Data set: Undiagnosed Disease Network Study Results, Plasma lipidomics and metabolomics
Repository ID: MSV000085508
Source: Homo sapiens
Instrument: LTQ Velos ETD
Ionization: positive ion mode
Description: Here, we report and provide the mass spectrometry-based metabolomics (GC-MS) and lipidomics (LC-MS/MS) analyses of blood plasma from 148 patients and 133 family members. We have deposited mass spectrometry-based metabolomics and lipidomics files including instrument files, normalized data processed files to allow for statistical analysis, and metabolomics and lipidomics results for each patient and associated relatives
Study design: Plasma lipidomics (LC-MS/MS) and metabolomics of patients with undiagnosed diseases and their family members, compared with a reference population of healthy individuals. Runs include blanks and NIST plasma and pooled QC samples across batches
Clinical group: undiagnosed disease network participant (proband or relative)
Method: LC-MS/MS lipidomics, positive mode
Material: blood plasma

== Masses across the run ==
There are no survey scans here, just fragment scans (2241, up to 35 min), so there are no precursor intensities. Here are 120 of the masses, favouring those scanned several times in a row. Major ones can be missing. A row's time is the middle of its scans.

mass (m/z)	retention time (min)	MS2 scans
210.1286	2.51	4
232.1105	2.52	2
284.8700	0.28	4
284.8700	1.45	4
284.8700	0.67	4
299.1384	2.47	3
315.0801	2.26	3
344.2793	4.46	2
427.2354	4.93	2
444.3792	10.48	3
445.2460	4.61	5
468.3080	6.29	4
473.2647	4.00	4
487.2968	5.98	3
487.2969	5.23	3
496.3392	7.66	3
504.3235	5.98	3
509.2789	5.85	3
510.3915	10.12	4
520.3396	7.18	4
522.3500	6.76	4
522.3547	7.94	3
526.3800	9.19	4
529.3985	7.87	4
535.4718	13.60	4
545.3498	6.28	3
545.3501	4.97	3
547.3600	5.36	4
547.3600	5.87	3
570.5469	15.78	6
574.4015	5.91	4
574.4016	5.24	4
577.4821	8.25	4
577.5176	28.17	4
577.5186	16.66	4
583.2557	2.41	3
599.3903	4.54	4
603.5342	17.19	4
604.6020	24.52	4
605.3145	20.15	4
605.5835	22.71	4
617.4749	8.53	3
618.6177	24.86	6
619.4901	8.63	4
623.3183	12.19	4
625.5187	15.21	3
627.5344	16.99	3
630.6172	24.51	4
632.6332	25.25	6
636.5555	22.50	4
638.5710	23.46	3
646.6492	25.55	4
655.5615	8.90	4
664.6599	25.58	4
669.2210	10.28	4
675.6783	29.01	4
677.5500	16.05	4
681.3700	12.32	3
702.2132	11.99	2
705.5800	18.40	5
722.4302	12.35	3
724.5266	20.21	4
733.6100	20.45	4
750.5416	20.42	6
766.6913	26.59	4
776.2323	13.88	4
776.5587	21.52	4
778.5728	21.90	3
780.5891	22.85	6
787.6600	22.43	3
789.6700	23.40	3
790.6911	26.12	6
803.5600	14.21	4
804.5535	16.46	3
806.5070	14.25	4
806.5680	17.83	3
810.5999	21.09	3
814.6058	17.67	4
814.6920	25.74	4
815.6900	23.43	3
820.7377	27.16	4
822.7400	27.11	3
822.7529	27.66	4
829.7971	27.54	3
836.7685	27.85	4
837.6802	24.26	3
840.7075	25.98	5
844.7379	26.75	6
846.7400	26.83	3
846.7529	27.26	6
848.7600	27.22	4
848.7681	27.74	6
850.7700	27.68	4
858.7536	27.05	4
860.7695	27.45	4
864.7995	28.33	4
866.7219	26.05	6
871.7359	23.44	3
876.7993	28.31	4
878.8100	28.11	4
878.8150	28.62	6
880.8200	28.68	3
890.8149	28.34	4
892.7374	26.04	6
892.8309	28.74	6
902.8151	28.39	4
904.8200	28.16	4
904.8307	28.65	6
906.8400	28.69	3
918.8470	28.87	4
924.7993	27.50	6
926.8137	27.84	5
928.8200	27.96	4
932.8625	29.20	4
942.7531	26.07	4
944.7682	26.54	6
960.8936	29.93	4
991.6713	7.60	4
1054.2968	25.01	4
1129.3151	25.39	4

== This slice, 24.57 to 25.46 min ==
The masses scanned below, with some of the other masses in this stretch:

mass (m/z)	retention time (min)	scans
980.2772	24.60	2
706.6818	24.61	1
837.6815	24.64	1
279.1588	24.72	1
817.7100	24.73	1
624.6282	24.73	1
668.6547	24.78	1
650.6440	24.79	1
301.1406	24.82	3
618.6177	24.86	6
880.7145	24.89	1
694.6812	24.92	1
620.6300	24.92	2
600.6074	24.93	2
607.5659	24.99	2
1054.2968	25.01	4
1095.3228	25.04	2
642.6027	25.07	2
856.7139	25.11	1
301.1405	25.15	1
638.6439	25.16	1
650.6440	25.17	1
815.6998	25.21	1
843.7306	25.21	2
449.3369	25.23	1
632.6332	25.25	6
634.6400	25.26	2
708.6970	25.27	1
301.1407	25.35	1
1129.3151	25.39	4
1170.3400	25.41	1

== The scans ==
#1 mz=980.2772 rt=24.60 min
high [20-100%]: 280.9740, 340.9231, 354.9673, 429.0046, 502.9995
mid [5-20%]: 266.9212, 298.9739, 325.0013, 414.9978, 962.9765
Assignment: Reads as siloxane background ion. This scan alone may not settle the call. Confidence 0.93.

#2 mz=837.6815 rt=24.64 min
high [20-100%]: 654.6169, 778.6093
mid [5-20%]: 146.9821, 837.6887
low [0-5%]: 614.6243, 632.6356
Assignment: Probably SM 42:1;O2, C47H95N2O6P, as [M+Na]+. Confidence 0.83.
Fragment ions:
  146.9821 = C2H5NaO4P+
  778.6093 = C44H86NNaO6P+ loss of C3H9N
  837.6887 = C47H95N2NaO6P+ precursor

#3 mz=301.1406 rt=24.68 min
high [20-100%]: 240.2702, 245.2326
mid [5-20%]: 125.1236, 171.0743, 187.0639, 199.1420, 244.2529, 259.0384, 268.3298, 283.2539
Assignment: The ion is C16H22NaO4+. This ion alone may not settle the call. Much of the strong signal is not assigned to this ion.

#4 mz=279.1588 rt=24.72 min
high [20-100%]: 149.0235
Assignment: Ion C16H23O4+, likely [M+H]+ of C16H22O4; structure open. Confidence 0.77.
Chance of each structure for C16H22O4 [M+H]+:
  0.29 Dibutyl phthalate, CCCCOC(=O)c1ccccc1C(=O)OCCCC
  0.08 Diisobutyl phthalate, CC(C)COC(=O)c1ccccc1C(=O)OCC(C)C
  0.06 Octyl hydrogen phthalate, CCCCCCCCOC(=O)c1ccccc1C(=O)O
  0.05 MEHP, CCCCC(CC)COC(=O)c1ccccc1C(=O)O
  0.52 none of these
Fragment ions:
  149.0235 = C8H5O3+ loss of C8H18O

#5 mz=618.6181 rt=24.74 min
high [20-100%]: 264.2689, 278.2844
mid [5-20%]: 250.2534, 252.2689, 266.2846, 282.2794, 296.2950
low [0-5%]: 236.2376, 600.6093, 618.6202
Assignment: Level 3: Cer 41:1;O2 | C41H81NO3 | [M+H-H2O]+. Only the total of carbons and double bonds is known.
Fragment ions:
  250.2534 = C17H32N+
  252.2689 = C17H34N+
  264.2689 = C18H34N+
  266.2846 = C18H36N+
  278.2844 = C19H36N+
  282.2794 = C18H36NO+
  296.2950 = C19H38NO+
  618.6202 = C41H80NO2+ precursor

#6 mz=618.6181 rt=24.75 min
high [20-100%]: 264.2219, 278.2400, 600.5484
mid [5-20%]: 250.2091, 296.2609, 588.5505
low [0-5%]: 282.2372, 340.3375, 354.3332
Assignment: The ion is C41H80NO2+. This scan alone may not settle the call. Much of the strong signal is not assigned to this ion.

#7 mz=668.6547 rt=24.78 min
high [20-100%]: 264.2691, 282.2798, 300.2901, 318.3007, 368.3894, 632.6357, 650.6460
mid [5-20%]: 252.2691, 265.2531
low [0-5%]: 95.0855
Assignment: Probably Cer 42:0;O3, C42H85NO4, as [M+H]+. Confidence 0.74.
Fragment ions:
  95.0855 = C7H11+
  252.2691 = C17H34N+
  264.2691 = C18H34N+
  265.2531 = C18H33O+
  282.2798 = C18H36NO+
  300.2901 = C18H38NO2+
  318.3007 = C18H40NO3+
  368.3894 = C24H50NO+
  632.6357 = C42H82NO2+ loss of 2 H2O
  650.6460 = C42H84NO3+ loss of H2O

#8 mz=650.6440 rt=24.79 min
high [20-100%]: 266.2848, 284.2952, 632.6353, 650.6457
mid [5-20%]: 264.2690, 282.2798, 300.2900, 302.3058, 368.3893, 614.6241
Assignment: Comes out with scan 7, and together they fit one molecule, C42H85NO4, as [M+H]+ there and [M+H-H2O]+ here. That would make the ion C42H84NO3+.
Fragment ions:
  264.2690 = C18H34N+
  266.2848 = C18H36N+
  282.2798 = C18H36NO+
  284.2952 = C18H38NO+
  300.2900 = C18H38NO2+
  302.3058 = C18H40NO2+
  368.3893 = C24H50NO+
  614.6241 = C42H80NO+ loss of 2 H2O
  632.6353 = C42H82NO2+ loss of H2O
  650.6457 = C42H84NO3+ precursor

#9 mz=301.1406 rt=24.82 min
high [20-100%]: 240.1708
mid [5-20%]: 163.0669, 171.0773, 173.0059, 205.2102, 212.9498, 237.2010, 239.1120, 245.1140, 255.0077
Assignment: The ion is C16H22NaO4+. This ion alone may not settle the call. Much of the strong signal is not assigned to this ion.

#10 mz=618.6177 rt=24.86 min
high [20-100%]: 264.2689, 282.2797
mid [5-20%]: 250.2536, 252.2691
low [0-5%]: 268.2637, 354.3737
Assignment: ceramide; Cer 18:1;O2/23:0; C41H81NO3; [M+H-H2O]+. Double-bond positions are not determined.
Fragment ions:
  250.2536 = C17H32N+
  252.2691 = C17H34N+
  264.2689 = C18H34N+
  282.2797 = C18H36NO+

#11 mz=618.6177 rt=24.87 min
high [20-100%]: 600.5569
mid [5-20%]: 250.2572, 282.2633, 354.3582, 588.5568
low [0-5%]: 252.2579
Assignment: Best ion formula, uncertain: C41H80NO2+. Much of the strong signal is not assigned to this ion.

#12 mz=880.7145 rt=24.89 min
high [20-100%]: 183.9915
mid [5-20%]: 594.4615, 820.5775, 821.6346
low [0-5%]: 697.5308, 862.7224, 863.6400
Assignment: Best ion formula, uncertain: C52H99NO7P+. This scan alone may not settle the call. Confidence 0.71.
Fragment ions:
  183.9915 = C7H5O4P+•

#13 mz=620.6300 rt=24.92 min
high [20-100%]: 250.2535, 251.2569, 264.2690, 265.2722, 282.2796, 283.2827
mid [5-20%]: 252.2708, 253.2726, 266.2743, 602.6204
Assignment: Reads as inorganic or metal-containing ion. This scan alone may not settle the call. Confidence 0.62.

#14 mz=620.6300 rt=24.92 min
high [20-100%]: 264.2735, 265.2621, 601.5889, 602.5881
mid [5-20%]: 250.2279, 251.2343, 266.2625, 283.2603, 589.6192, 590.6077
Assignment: Reads as inorganic or metal-containing ion. This scan alone may not settle the call. Confidence 0.62.

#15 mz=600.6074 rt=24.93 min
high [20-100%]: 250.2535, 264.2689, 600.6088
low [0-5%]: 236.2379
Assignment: Elutes with scan 5, and the two masses fit one molecule, C41H81NO3, as [M+H-H2O]+ there and [M+H-2H2O]+ here. The ion is then C41H78NO+.
Fragment ions:
  250.2535 = C17H32N+
  264.2689 = C18H34N+
  600.6088 = C41H78NO+ precursor

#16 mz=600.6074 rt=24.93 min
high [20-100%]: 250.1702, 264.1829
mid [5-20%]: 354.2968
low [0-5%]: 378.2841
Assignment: Appears at about the same time as scan 5, and together they fit one molecule, C41H81NO3, as [M+H-H2O]+ there and [M+H-2H2O]+ here. The ion is then C41H78NO+.

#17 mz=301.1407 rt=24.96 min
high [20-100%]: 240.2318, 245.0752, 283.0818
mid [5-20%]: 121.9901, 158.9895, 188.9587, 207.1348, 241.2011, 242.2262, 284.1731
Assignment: The ion is C16H22NaO4+. This ion alone may not settle the call. Much of the strong signal is not assigned to this ion.

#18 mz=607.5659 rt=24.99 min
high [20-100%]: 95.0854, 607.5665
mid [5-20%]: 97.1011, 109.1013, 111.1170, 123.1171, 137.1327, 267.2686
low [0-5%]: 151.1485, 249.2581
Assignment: The ion is C39H75O4+. Confidence 1.00.
Fragment ions:
  95.0854 = C7H11+
  97.1011 = C7H13+
  109.1013 = C8H13+
  111.1170 = C8H15+
  123.1171 = C9H15+
  137.1327 = C10H17+
  151.1485 = C11H19+
  249.2581 = C18H33+
  267.2686 = C18H35O+
  607.5665 = C39H75O4+ precursor

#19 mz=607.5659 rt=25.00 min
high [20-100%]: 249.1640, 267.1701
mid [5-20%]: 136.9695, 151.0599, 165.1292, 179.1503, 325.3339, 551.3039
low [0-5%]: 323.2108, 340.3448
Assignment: The ion is C39H75O4+. This scan alone may not settle the call.

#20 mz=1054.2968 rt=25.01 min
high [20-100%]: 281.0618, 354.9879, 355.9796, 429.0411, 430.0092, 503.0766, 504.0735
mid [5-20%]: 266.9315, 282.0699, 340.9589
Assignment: Reads as siloxane background ion. This scan alone may not settle the call. Confidence 0.93.

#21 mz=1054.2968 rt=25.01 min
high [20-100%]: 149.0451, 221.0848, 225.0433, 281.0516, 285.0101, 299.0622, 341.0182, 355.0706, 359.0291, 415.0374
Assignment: Unknown.

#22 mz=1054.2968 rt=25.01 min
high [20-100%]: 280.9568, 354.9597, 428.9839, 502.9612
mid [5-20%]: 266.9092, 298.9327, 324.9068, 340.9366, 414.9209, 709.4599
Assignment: Reads as siloxane background ion. This scan alone may not settle the call. Confidence 0.93.

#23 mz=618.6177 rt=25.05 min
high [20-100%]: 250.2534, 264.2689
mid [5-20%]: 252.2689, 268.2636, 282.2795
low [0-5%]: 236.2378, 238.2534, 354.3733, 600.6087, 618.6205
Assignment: [M+H-H2O]+ of Cer 41:1;O2, C41H81NO3 (rule-based lipid annotation).
Fragment ions:
  236.2378 = C16H30N+
  238.2534 = C16H32N+
  250.2534 = C17H32N+
  252.2689 = C17H34N+
  264.2689 = C18H34N+
  268.2636 = C17H34NO+
  282.2795 = C18H36NO+
  618.6205 = C41H80NO2+ precursor

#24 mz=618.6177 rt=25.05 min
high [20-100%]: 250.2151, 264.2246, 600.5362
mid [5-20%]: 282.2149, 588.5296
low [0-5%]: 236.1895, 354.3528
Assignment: The ion is C41H80NO2+. This scan alone may not settle the call. Much of the strong signal is not assigned to this ion.

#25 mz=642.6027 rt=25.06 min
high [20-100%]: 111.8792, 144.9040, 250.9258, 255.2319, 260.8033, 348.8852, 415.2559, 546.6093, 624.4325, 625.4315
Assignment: The ion is C39H80NO5+.

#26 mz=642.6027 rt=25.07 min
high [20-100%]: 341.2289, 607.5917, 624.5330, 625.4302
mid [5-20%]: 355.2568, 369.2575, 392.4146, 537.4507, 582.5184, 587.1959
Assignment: A weak lead: Cer 39:0;O4, C39H79NO5, [M+H]+.

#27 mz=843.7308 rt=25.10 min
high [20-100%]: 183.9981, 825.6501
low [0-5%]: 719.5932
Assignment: Best ion formula, uncertain: C49H100N2O6P+. This scan alone may not settle the call. Much of the strong signal is not assigned to this ion.

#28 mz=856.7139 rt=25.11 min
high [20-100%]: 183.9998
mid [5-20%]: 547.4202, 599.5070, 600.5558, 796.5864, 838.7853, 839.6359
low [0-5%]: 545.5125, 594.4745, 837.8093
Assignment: A weak lead: PC O-42:2, C50H98NO7P, [M+H]+. This scan alone may not settle the call. Confidence 0.68.
Fragment ions:
  183.9998 = C3H7NO6P+

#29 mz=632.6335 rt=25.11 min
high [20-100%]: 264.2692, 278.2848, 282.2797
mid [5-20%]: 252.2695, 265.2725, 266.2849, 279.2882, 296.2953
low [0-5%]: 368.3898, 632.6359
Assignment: The ion is C42H82NO2+. Confidence 1.00.
Fragment ions:
  252.2695 = C17H34N+
  264.2692 = C18H34N+
  266.2849 = C18H36N+
  278.2848 = C19H36N+
  282.2797 = C18H36NO+
  296.2953 = C19H38NO+
  632.6359 = C42H82NO2+ precursor

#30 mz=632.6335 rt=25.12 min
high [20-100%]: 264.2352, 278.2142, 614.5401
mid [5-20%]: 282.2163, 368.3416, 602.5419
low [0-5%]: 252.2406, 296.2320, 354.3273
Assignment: The ion is C42H82NO2+. This scan alone may not settle the call. Much of the strong signal is not assigned to this ion.

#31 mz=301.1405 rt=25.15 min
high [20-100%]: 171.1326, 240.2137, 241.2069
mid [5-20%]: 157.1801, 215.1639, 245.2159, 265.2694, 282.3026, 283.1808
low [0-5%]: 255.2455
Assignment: The ion is C16H22NaO4+. This ion alone may not settle the call. Much of the strong signal is not assigned to this ion.

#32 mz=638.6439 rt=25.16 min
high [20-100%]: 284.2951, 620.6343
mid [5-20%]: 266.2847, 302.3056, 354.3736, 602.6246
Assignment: Probably Cer 41:0;O2, C41H83NO3, as [M+H]+. Confidence 0.82.
Fragment ions:
  266.2847 = C18H36N+
  284.2951 = C18H38NO+
  302.3056 = C18H40NO2+
  354.3736 = C23H48NO+
  602.6246 = C41H80NO+ loss of 2 H2O
  620.6343 = C41H82NO2+ loss of H2O

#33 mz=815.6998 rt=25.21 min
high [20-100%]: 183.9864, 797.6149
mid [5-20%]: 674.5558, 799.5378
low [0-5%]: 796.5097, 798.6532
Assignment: Best ion formula, uncertain: C47H96N2O6P+. This scan alone may not settle the call.

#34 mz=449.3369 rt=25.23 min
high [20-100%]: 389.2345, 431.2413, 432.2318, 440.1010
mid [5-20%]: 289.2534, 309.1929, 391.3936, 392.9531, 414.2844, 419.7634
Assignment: Best ion formula, uncertain: C26H45N2O4+. This scan alone may not settle the call. Much of the strong signal is not assigned to this ion.

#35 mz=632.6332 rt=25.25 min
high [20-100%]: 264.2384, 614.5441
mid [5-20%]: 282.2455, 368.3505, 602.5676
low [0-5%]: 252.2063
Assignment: The ion is C42H82NO2+. This scan alone may not settle the call. Much of the strong signal is not assigned to this ion.

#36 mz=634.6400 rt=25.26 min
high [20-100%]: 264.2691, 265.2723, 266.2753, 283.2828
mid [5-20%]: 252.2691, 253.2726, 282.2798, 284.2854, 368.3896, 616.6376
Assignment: Best ion formula, uncertain: C42H82NO2+. The selected precursor is its M+2 isotope peak.

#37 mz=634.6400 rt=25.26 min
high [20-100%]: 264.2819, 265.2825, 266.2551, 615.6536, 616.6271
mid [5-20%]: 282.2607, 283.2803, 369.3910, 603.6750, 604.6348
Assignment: Best ion formula, uncertain: C42H82NO2+. The selected precursor is its M+2 isotope peak.

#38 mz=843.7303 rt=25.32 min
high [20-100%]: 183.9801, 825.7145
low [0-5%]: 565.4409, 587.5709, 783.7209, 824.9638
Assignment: Best ion formula, uncertain: C49H100N2O6P+. This scan alone may not settle the call.

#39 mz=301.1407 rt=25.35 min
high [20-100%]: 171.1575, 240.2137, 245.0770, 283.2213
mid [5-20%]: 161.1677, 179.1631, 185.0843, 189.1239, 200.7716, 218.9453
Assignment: The ion is C16H22NaO4+. This ion alone may not settle the call. Much of the strong signal is not assigned to this ion.

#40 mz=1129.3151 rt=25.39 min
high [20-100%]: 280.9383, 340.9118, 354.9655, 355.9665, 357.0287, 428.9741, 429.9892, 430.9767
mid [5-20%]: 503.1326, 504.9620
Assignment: Reads as siloxane background ion. This scan alone may not settle the call. Confidence 0.93.

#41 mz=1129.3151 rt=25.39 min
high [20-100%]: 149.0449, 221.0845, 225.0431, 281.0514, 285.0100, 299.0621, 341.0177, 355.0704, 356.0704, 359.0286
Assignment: By mass alone: 149.0449 C5H9O5+.

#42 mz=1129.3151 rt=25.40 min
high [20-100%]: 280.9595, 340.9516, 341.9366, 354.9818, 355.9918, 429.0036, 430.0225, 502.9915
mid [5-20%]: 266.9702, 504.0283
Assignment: Reads as siloxane background ion. This scan alone may not settle the call. Confidence 0.93.

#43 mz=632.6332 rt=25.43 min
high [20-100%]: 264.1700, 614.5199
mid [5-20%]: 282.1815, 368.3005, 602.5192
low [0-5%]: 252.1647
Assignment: The ion is C42H82NO2+. This scan alone may not settle the call. Much of the strong signal is not assigned to this ion.

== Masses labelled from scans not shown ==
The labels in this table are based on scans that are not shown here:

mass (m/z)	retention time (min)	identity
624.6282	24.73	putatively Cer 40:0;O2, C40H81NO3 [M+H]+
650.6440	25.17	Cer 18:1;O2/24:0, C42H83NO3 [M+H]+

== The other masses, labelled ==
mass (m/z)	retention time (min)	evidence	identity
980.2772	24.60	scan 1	probably a siloxane background ion
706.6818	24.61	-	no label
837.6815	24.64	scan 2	likely SM 42:1;O2, C47H95N2O6P [M+Na]+
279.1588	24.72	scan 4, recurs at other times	probably C16H22O4 [M+H]+ (perhaps background, or a peak's tail)
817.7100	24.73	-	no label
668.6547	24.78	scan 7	likely Cer 42:0;O3, C42H85NO4 [M+H]+
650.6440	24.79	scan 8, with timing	probably [M+H-H2O]+ of the molecule that gives 668.6547 (likely Cer 42:0;O3)
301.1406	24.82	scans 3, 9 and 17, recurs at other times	probably C16H22NaO4+ (the spectrum may be mixed) (perhaps background, or a peak's tail)
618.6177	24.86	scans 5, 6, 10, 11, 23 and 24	Cer 41:1;O2, C41H81NO3 [M+H-H2O]+
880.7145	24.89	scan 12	tentatively C52H99NO7P+
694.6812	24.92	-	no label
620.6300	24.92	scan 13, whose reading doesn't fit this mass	no label
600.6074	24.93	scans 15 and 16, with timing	probably [M+H-2H2O]+ of the molecule that gives 618.6177 (Cer 41:1;O2)
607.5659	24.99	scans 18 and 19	C39H75O4+
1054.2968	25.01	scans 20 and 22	probably a siloxane background ion
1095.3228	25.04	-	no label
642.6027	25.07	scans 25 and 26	tentatively Cer 39:0;O4, C39H79NO5 [M+H]+
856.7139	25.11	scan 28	tentatively PC O-42:2, C50H98NO7P [M+H]+
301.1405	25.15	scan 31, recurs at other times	probably C16H22NaO4+ (the spectrum may be mixed) (perhaps background, or a peak's tail)
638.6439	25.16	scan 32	likely Cer 41:0;O2, C41H83NO3 [M+H]+
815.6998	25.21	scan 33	tentatively C47H96N2O6P+
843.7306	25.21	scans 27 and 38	tentatively C49H100N2O6P+ (the spectrum may be mixed)
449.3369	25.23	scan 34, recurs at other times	tentatively C26H45N2O4+ (the spectrum may be mixed) (perhaps background, or a peak's tail)
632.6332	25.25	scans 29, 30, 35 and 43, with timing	probably [M+H-H2O]+ of the molecule that gives 650.6440 (Cer 18:1;O2/24:0)
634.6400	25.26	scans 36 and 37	perhaps an isotope peak of C42H82NO2+
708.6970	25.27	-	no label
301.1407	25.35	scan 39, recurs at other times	probably C16H22NaO4+ (the spectrum may be mixed) (perhaps background, or a peak's tail)
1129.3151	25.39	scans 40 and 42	probably a siloxane background ion
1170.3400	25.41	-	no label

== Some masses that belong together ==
- At 24.78 min, 2 masses probably come from one molecule, likely Cer 42:0;O3 (C42H85NO4): 668.6547 [M+H]+ and 650.6440 [M+H-H2O]+.
- At 24.86 min, 2 masses probably come from one molecule, Cer 41:1;O2 (C41H81NO3): 618.6177 [M+H-H2O]+ and 600.6074 [M+H-2H2O]+.
- At 25.17 min, 2 masses probably come from one molecule, Cer 18:1;O2/24:0 (C42H83NO3): 650.6440 [M+H]+ and 632.6332 [M+H-H2O]+.